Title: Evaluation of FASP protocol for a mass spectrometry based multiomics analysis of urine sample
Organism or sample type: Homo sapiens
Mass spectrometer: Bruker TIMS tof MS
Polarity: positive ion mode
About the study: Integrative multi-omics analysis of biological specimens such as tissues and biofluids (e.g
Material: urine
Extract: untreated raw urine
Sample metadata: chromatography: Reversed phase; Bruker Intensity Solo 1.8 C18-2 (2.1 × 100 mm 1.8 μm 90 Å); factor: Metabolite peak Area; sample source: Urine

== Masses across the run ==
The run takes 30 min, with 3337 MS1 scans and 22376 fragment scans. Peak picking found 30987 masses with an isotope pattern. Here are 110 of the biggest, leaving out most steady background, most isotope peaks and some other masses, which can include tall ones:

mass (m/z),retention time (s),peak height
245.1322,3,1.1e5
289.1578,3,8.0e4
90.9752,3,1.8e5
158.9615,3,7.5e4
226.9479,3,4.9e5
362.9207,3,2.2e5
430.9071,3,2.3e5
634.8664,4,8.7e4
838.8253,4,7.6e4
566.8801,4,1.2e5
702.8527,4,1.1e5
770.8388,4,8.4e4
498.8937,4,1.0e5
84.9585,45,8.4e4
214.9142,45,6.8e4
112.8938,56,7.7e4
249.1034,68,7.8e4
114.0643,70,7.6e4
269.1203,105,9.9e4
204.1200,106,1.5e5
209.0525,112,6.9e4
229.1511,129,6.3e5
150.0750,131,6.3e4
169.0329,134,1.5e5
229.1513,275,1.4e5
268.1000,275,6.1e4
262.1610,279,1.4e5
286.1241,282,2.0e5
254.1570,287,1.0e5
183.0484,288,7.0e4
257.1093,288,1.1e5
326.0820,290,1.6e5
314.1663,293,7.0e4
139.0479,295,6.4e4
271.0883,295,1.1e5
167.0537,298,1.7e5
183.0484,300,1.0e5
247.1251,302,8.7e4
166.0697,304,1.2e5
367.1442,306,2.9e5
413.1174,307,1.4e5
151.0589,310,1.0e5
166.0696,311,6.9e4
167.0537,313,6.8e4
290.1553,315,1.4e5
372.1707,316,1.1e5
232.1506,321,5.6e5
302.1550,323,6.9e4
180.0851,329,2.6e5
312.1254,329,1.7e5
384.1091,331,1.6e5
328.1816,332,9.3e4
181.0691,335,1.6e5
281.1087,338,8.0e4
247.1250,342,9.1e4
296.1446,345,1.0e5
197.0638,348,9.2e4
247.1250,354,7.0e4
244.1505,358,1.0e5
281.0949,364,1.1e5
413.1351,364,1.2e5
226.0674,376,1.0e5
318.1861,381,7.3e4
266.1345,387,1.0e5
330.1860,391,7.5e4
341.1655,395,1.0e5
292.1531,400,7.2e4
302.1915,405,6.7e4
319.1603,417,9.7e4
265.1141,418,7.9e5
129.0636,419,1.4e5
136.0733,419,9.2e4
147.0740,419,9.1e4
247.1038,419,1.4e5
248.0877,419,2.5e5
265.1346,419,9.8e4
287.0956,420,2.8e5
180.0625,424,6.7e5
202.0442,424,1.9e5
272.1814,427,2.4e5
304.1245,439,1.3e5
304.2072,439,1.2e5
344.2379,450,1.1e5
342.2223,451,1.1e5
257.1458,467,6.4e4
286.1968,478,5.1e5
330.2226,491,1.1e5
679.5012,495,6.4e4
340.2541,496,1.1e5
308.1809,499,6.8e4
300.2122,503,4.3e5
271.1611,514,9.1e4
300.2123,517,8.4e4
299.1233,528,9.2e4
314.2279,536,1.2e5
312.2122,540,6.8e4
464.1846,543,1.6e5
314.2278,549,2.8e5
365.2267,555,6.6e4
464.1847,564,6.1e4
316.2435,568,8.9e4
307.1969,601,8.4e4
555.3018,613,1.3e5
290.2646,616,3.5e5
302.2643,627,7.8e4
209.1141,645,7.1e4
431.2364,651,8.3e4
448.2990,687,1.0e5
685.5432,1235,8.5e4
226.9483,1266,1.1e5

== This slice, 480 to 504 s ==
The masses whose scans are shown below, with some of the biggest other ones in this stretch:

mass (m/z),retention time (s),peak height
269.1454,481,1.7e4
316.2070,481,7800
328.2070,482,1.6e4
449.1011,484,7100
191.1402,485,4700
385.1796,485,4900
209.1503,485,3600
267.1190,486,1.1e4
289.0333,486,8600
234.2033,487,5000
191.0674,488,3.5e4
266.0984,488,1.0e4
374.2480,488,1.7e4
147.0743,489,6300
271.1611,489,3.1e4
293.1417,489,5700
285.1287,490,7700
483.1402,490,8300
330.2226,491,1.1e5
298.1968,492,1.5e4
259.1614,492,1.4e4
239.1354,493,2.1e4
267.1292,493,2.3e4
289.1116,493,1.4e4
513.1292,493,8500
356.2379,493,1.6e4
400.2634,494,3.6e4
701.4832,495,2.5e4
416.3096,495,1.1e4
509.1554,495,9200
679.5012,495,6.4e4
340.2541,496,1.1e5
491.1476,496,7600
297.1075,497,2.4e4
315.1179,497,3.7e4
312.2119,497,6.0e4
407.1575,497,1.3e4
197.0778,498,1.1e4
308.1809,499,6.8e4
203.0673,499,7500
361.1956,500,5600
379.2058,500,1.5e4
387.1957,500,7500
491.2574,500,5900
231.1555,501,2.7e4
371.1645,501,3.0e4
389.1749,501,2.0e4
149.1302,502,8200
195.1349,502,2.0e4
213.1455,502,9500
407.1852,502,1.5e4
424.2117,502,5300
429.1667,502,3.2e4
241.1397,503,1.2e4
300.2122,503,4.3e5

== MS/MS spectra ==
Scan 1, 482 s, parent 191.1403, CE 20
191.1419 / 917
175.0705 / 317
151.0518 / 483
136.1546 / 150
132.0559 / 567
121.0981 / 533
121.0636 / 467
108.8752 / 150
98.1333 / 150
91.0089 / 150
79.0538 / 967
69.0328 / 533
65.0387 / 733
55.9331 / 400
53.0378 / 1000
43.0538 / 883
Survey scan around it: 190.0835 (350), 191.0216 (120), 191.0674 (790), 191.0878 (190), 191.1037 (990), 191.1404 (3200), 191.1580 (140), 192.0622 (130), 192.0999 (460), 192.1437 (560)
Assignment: Tentative composition C13H19O+. May be an in-source fragment. Estimated probability 0.75.
Assigned peaks:
  43.0538 C3H7+
  53.0378 C4H5+
  65.0387 C5H5+
  69.0328 C4H5O+
  79.0538 C6H7+
  121.0636 C8H9O+
  191.1419 C13H19O+ precursor

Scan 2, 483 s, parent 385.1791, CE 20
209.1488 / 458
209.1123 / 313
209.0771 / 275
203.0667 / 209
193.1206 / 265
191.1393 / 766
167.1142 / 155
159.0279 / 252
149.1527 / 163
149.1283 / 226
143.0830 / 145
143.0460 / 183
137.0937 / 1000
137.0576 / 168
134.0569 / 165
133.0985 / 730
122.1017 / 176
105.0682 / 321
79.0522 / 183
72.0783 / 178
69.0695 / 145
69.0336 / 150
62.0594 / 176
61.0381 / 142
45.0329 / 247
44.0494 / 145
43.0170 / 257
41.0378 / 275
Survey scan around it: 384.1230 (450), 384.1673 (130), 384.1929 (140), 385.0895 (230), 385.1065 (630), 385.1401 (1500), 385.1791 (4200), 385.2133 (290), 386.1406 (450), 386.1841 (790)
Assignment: Tentative composition C19H29O8+. A better scan would help confirm this. Much of the strong signal is not assigned to this ion.

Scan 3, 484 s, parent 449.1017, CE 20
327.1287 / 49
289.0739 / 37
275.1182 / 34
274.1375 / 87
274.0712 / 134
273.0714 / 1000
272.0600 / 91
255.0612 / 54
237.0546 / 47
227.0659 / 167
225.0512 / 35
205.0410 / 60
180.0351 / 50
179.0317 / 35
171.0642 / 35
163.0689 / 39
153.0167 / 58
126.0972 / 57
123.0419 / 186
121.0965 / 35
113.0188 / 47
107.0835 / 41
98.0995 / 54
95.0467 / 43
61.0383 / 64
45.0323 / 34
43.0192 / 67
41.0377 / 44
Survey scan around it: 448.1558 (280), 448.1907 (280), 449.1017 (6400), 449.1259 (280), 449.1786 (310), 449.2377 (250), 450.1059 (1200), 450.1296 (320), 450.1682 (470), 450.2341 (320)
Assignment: Ion formula C21H21O11+; adduct and structure open. A better scan would help confirm this. Estimated probability 0.95.
Assigned peaks:
  41.0377 C3H5+
  43.0192 C2H3O+
  95.0467 C6H7O+
  107.0835 C8H11+
  123.0419 C7H7O2+
  153.0167 C7H5O4+
  237.0546 C15H9O3+
  255.0612 C15H11O4+
  273.0714 C15H13O5+

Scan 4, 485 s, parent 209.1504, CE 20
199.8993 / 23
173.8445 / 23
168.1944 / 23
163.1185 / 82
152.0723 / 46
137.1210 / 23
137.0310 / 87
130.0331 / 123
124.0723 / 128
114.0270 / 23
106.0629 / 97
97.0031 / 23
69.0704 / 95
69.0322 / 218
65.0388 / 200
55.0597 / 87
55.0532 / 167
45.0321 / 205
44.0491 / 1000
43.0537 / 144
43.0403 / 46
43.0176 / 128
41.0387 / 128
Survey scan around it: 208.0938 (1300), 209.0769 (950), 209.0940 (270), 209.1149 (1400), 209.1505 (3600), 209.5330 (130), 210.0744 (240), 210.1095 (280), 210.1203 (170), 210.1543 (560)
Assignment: Tentative composition C13H21O2+. May be an in-source fragment. Much of the strong signal is not assigned to this ion.

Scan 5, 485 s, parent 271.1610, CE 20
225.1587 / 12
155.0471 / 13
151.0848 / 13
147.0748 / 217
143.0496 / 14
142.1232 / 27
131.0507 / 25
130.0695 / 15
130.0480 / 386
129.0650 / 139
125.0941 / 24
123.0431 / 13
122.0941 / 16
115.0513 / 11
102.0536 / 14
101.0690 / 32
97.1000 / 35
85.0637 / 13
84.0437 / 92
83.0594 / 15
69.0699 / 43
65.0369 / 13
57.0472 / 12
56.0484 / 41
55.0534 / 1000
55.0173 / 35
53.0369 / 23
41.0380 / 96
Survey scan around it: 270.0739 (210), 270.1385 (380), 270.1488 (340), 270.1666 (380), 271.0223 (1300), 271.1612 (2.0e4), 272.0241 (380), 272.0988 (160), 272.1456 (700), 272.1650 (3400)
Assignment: A weak lead: FA 8:1 amide of glutamine, C13H22N2O4, [M+H]+. Estimated probability 0.54.
Assigned peaks:
  41.0380 C3H5+
  55.0534 C4H7+
  56.0484 C3H6N+
  69.0699 C5H9+
  84.0437 C4H6NO+
  129.0650 C5H9N2O2+
  130.0480 C5H8NO3+
  147.0748 C5H11N2O3+

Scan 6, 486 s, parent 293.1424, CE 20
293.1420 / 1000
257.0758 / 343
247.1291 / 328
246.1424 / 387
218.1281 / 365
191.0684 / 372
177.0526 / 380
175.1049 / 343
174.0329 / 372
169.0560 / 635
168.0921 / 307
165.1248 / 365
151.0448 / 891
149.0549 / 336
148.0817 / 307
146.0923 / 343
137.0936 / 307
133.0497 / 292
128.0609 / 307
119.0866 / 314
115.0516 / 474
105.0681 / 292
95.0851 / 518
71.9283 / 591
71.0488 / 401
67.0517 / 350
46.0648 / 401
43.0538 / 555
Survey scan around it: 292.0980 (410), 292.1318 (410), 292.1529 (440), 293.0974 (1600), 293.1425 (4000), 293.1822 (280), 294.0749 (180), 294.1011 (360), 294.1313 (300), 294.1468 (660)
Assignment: Elutes with scan 5, and the two masses fit one molecule, C13H22N2O4, as [M+H]+ there and [M+Na]+ here. The ion is then C13H22N2NaO4+.
Assigned peaks:
  43.0538 C3H7+
  46.0648 C2H8N+
  71.0488 C4H7O+
  95.0851 C7H11+
  119.0866 C9H11+
  133.0497 C5H9O4+
  146.0923 C8H13NNa+
  169.0560 C5H10N2NaO3+
  175.1049 C7H15N2O3+

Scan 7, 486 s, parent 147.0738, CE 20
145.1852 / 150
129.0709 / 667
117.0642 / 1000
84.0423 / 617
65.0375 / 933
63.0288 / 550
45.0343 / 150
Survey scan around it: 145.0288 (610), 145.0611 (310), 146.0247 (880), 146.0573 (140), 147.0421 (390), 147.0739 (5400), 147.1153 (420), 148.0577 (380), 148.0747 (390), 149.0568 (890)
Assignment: Ion formula C5H11N2O3+; adduct and structure open. A better scan would help confirm this.

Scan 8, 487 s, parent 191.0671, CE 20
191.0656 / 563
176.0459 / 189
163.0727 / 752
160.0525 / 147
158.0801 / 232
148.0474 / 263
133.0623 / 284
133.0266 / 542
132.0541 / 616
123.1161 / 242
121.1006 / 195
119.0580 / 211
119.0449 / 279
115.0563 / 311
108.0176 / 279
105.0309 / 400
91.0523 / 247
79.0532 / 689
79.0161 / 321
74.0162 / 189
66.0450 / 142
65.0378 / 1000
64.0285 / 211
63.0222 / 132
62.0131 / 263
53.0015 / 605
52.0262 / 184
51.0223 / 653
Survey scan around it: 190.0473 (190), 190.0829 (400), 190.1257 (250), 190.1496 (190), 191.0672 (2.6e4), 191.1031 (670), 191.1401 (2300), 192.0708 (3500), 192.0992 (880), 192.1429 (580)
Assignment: Losses from the precursor: CO to 163.0727. Ranked ion formulas (unconfirmed): C9H10F3O+ 0.67; C11H11O3+ 0.24. Assuming C9H10F3O+: assigned ions: 163.0727 C8H10F3+, 133.0266 C6H4F3+, 115.0563 C6H8FO+, 91.0523 C7H7+, 79.0161 C5H3O+, 53.0015 C3HO+. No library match.

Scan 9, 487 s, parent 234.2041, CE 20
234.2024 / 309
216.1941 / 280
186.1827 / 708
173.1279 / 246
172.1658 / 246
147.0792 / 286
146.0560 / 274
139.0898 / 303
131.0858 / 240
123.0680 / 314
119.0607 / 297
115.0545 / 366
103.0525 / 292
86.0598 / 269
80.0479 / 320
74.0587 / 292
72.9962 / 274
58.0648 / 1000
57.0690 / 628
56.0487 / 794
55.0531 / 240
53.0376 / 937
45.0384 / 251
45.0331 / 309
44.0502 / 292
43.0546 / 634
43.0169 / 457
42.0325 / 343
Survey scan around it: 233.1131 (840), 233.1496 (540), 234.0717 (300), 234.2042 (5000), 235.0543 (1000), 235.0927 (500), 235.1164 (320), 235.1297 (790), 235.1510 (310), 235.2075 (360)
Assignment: Losses from the precursor: H2O to 216.1941. Ranked ion formulas (unconfirmed): C12H28NO3+ 0.82. Assuming C12H28NO3+: fragment formulas: 216.1941 C12H26NO2+, 186.1827 C11H24NO+, 86.0598 C4H8NO+, 80.0479 C5H6N+, 74.0587 C3H8NO+, 58.0648 C3H8N+, 57.0690 C4H9+, 56.0487 C3H6N+, 55.0531 C4H7+, 53.0376 C4H5+, 45.0331 C2H5O+, 44.0502 C2H6N+, 43.0546 C3H7+, 43.0169 C2H3O+, 42.0325 C2H4N+. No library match.

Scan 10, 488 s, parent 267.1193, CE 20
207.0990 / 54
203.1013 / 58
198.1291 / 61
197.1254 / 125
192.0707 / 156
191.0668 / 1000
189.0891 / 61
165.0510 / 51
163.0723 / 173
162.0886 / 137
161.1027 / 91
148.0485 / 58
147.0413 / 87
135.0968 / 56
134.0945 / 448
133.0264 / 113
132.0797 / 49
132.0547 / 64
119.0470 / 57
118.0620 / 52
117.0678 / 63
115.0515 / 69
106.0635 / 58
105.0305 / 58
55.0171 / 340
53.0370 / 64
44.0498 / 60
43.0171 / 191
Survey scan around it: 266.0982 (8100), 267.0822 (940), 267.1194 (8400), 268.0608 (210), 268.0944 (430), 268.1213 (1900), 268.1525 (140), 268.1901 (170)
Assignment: C14H19O5+; most likely C14H18O5 as [M+H]+. No structure assigned. Much of the strong signal is not assigned to this ion.

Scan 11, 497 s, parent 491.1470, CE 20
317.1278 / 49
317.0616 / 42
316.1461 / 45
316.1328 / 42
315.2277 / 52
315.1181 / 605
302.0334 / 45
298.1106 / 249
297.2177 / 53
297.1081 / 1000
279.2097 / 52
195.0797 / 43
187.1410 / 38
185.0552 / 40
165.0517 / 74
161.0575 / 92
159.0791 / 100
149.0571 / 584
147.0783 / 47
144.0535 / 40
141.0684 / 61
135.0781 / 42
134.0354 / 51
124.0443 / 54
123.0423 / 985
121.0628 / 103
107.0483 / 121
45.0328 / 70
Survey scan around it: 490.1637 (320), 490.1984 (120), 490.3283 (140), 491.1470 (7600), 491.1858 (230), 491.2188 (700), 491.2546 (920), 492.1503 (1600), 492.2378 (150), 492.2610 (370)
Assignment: Tentative composition C24H27O11+. Estimated probability 0.71.
Assigned peaks:
  45.0328 C2H5O+
  107.0483 C7H7O+
  121.0628 C8H9O+
  123.0423 C7H7O2+
  135.0781 C9H11O+
  141.0684 C11H9+
  147.0783 C10H11O+
  149.0571 C9H9O2+
  159.0791 C11H11O+
  161.0575 C10H9O2+
  195.0797 C14H11O+
  297.1081 C18H17O4+
  315.1181 C18H19O5+
  317.0616 C16H13O7+

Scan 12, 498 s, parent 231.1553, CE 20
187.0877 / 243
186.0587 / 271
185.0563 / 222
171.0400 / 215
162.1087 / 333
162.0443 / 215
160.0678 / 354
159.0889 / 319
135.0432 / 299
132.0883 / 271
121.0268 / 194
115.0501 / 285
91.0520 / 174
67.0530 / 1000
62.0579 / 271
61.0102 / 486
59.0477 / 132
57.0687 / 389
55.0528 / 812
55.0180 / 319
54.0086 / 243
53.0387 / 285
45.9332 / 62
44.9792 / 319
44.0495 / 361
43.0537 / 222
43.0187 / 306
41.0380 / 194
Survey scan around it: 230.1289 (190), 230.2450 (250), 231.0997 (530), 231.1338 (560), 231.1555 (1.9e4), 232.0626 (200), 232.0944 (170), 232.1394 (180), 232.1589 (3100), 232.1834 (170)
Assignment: Tentative composition C12H23O4+. A better scan would help confirm this. Much of the strong signal is not assigned to this ion.

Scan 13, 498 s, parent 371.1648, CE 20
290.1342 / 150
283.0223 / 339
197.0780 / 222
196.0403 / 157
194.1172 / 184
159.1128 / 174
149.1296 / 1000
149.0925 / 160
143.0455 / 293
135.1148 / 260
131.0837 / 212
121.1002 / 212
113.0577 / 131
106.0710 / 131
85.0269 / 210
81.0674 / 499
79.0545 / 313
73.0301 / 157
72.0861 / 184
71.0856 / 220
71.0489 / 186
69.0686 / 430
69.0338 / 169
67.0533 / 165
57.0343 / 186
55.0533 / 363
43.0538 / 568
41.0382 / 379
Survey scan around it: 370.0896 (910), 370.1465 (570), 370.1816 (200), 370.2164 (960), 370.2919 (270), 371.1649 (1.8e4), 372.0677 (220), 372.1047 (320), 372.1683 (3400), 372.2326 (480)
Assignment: Tentative composition C18H27O8+. A better scan would help confirm this. Estimated probability 0.80.
Assigned peaks:
  41.0382 C3H5+
  43.0538 C3H7+
  55.0533 C4H7+
  57.0343 C3H5O+
  67.0533 C5H7+
  69.0338 C4H5O+
  69.0686 C5H9+
  71.0489 C4H7O+
  71.0856 C5H11+
  79.0545 C6H7+
  85.0269 C4H5O2+
  113.0577 C6H9O2+
  121.1002 C9H13+
  131.0837 C10H11+
  135.1148 C10H15+
  197.0780 C10H13O4+

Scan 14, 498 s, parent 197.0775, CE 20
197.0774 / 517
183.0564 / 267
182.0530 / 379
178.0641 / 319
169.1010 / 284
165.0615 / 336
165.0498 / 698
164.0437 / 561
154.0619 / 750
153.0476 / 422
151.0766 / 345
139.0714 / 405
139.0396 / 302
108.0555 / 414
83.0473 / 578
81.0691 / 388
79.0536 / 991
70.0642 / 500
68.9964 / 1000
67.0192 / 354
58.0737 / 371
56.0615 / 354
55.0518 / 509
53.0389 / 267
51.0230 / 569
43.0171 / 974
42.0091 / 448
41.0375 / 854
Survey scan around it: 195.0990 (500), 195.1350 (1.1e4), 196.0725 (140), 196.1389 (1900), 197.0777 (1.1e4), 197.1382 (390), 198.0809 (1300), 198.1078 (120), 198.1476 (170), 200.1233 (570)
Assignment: Low-mass fragments fit 67.0192 C4H3O+, 53.0389 C4H5+, 43.0171 C2H3O+, 41.0375 C3H5+. No confident formula. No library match.

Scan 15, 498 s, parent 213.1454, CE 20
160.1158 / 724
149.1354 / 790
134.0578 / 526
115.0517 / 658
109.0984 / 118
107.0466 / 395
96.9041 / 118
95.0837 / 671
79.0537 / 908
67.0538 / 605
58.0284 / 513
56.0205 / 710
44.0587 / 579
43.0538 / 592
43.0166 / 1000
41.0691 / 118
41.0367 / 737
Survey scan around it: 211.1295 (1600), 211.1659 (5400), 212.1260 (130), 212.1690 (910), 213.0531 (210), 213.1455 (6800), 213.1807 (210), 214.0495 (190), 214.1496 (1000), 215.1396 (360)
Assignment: Ion formula C12H21O3+; adduct and structure open. A better scan would help confirm this. Much of the strong signal is not assigned to this ion.

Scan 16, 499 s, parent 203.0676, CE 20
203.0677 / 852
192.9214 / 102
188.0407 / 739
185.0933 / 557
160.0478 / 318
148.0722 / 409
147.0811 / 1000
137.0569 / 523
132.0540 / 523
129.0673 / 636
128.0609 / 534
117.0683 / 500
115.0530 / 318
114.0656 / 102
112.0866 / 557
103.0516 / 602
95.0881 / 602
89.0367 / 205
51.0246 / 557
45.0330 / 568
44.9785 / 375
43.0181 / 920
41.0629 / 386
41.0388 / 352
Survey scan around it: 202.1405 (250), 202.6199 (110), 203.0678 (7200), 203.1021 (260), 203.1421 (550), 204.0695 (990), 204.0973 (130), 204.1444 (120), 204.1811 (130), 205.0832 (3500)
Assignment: Ion formula C12H11O3+; adduct and structure open. A better scan would help confirm this. Much of the strong signal is not assigned to this ion.

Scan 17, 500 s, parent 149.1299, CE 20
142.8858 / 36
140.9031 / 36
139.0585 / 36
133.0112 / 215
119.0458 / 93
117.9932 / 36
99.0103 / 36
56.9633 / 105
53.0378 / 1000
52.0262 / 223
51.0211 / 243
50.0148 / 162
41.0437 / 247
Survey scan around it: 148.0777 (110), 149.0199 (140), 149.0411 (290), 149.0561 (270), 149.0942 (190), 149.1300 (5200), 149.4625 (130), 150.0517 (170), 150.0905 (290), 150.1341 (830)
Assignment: Ion formula C11H17+; adduct and structure open. A better scan would help confirm this. Estimated probability 0.94.
Assigned peaks:
  51.0211 C4H3+
  53.0378 C4H5+

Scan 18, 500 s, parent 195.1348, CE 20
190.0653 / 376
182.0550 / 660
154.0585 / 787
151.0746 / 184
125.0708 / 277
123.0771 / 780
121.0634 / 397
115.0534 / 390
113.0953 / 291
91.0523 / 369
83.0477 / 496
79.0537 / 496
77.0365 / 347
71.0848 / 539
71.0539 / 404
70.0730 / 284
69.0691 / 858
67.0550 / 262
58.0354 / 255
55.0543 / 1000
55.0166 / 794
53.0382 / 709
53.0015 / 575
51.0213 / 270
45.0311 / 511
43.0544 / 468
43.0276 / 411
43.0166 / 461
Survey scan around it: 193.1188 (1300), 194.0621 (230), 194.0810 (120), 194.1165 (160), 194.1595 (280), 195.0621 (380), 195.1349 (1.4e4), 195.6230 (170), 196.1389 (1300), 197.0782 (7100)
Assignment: Ion formula C12H19O2+; adduct and structure open. A better scan would help confirm this. Estimated probability 0.95.
Assigned peaks:
  43.0166 C2H3O+
  43.0544 C3H7+
  51.0213 C4H3+
  53.0015 C3HO+
  53.0382 C4H5+
  55.0166 C3H3O+
  55.0543 C4H7+
  67.0550 C5H7+
  69.0691 C5H9+
  71.0848 C5H11+
  77.0365 C6H5+
  79.0537 C6H7+
  83.0477 C5H7O+
  91.0523 C7H7+
  113.0953 C7H13O+
  115.0534 C9H7+
  121.0634 C8H9O+
  151.0746 C9H11O2+

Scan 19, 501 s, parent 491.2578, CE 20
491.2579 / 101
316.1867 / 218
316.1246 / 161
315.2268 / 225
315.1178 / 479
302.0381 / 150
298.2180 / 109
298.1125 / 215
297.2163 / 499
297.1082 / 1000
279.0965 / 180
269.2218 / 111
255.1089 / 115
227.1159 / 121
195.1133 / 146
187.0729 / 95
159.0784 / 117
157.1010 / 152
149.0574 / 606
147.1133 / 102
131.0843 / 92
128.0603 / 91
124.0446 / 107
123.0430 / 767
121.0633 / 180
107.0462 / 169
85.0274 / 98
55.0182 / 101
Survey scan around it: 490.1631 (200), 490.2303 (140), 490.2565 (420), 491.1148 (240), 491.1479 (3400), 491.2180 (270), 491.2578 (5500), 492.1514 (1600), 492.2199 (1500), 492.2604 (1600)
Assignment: Losses from the precursor: C6H8O6 to 315.2268. Low-mass fragments fit 55.0182 C3H3O+. No confident formula. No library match.

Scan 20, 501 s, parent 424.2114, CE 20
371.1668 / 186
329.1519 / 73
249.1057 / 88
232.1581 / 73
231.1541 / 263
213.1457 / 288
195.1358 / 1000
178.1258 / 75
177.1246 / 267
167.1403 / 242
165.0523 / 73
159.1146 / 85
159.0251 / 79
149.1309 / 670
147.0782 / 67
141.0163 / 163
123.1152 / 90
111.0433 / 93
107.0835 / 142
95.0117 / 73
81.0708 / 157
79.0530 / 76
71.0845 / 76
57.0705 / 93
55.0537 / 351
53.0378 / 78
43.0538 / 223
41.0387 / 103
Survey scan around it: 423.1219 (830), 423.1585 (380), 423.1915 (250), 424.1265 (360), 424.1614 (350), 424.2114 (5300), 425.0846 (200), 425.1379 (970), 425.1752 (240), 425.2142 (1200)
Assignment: C18H34NO10+; most likely C18H30O10 as [M+NH4]+. No structure assigned. A better scan would help confirm this. Estimated probability 0.84.
Assigned peaks:
  41.0387 C3H5+
  43.0538 C3H7+
  53.0378 C4H5+
  55.0537 C4H7+
  57.0705 C4H9+
  71.0845 C5H11+
  79.0530 C6H7+
  81.0708 C6H9+
  95.0117 C5H3O2+
  107.0835 C8H11+
  111.0433 C6H7O2+
  123.1152 C9H15+
  141.0163 C6H5O4+
  147.0782 C10H11O+
  149.1309 C11H17+
  159.1146 C12H15+
  165.0523 C9H9O3+
  167.1403 C11H19O+
  177.1246 C12H17O+
  195.1358 C12H19O2+
  213.1457 C12H21O3+
  371.1668 C18H27O8+

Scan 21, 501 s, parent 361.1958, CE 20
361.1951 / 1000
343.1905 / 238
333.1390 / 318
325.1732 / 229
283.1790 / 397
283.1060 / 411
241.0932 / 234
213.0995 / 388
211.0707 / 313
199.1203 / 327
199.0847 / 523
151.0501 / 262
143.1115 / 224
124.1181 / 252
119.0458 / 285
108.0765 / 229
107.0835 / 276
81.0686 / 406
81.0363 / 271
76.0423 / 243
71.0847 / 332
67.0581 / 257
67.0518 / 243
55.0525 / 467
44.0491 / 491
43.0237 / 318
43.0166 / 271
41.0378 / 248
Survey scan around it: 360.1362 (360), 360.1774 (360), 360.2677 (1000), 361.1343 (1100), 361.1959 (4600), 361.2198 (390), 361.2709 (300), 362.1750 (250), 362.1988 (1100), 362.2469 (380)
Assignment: Tentative composition C21H29O5+. A better scan would help confirm this. Much of the strong signal is not assigned to this ion.

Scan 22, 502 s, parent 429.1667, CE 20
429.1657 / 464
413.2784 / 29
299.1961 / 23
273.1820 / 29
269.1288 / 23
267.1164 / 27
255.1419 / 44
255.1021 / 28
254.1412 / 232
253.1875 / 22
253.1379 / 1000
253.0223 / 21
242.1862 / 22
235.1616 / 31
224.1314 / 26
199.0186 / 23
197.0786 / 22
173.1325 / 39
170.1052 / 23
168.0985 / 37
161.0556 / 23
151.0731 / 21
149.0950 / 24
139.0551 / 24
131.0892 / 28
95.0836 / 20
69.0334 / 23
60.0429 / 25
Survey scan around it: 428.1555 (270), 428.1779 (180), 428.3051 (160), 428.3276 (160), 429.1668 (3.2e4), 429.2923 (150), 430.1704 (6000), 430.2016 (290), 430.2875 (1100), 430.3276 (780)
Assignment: Appears at about the same time as scan 20, and together they fit one molecule, C18H30O10, as [M+NH4]+ there and [M+Na]+ here. So this ion is probably C18H30NaO10+.
Assigned peaks:
  253.1379 C12H22NaO4+

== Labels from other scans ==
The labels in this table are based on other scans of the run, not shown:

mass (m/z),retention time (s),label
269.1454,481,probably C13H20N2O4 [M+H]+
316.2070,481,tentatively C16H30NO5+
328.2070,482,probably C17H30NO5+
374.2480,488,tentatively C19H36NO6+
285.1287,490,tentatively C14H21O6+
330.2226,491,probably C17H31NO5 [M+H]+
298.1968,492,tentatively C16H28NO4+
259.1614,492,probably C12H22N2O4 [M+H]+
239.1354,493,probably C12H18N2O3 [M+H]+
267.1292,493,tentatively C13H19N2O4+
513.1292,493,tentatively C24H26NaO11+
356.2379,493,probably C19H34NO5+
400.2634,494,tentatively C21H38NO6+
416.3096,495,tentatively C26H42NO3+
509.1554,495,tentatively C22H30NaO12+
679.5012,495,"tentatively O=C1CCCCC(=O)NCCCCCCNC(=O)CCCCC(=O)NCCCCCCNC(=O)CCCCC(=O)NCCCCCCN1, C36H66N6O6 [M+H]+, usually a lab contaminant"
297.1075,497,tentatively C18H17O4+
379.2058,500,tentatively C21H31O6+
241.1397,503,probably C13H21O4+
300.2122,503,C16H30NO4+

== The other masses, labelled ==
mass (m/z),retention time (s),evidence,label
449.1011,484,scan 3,probably C21H21O11+
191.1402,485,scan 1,tentatively C13H19O+
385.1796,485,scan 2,tentatively C19H29O8+ (the spectrum may be mixed)
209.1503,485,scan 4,tentatively C13H21O2+ (the spectrum may be mixed)
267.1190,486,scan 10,probably C14H18O5 [M+H]+ (the spectrum may be mixed)
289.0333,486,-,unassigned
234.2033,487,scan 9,unassigned
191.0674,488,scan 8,unassigned
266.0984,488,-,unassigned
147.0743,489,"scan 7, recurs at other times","probably C5H11N2O3+ (perhaps background, or a peak's tail)"
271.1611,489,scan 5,"tentatively FA 8:1 amide of glutamine, C13H22N2O4 [M+H]+"
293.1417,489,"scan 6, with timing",probably [M+Na]+ of the molecule that gives 271.1611 (tentatively FA 8:1 amide of glutamine)
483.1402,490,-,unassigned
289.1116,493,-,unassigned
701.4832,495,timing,"probably [M+Na]+ of the molecule that gives 679.5012 (C36H66N6O6), usually a lab contaminant"
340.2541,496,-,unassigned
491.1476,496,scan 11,tentatively C24H27O11+
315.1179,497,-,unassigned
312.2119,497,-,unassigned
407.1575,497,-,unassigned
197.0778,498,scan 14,unassigned
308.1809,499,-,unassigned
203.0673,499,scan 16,probably C12H11O3+ (the spectrum may be mixed)
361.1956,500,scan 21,tentatively C21H29O5+ (the spectrum may be mixed)
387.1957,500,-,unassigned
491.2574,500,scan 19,unassigned
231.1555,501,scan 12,tentatively C12H23O4+ (the spectrum may be mixed)
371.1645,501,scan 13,tentatively C18H27O8+
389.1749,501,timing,probably [M+H-H2O]+ of the molecule that gives 424.2117 (C18H30O10)
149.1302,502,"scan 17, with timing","C11H17+, probably an in-source fragment of the molecule that gives 424.2117 (C18H30O10)"
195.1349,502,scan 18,probably C12H19O2+
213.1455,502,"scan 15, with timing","C12H21O3+, probably an in-source fragment of the molecule that gives 424.2117 (C18H30O10)"
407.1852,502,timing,probably [M+H]+ of the molecule that gives 424.2117 (C18H30O10)
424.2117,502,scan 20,probably C18H30O10 [M+NH4]+
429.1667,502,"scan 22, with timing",probably [M+Na]+ of the molecule that gives 424.2117 (C18H30O10)

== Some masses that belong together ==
- At 489 s, 2 masses probably come from one molecule, tentatively FA 8:1 amide of glutamine (C13H22N2O4): 271.1611 [M+H]+ and 293.1417 [M+Na]+.
- At 495 s, 2 masses probably come from one molecule, tentatively O=C1CCCCC(=O)NCCCCCCNC(=O)CCCCC(=O)NCCCCCCNC(=O)CCCCC(=O)NCCCCCCN1 (C36H66N6O6), usually a lab contaminant: 679.5012 [M+H]+ and 701.4832 [M+Na]+.
- At 502 s, 6 masses probably come from one molecule, C18H30O10: 424.2117 [M+NH4]+, 407.1852 [M+H]+, 429.1667 [M+Na]+, 389.1749 [M+H-H2O]+, 149.1302 fragment and 213.1455 fragment.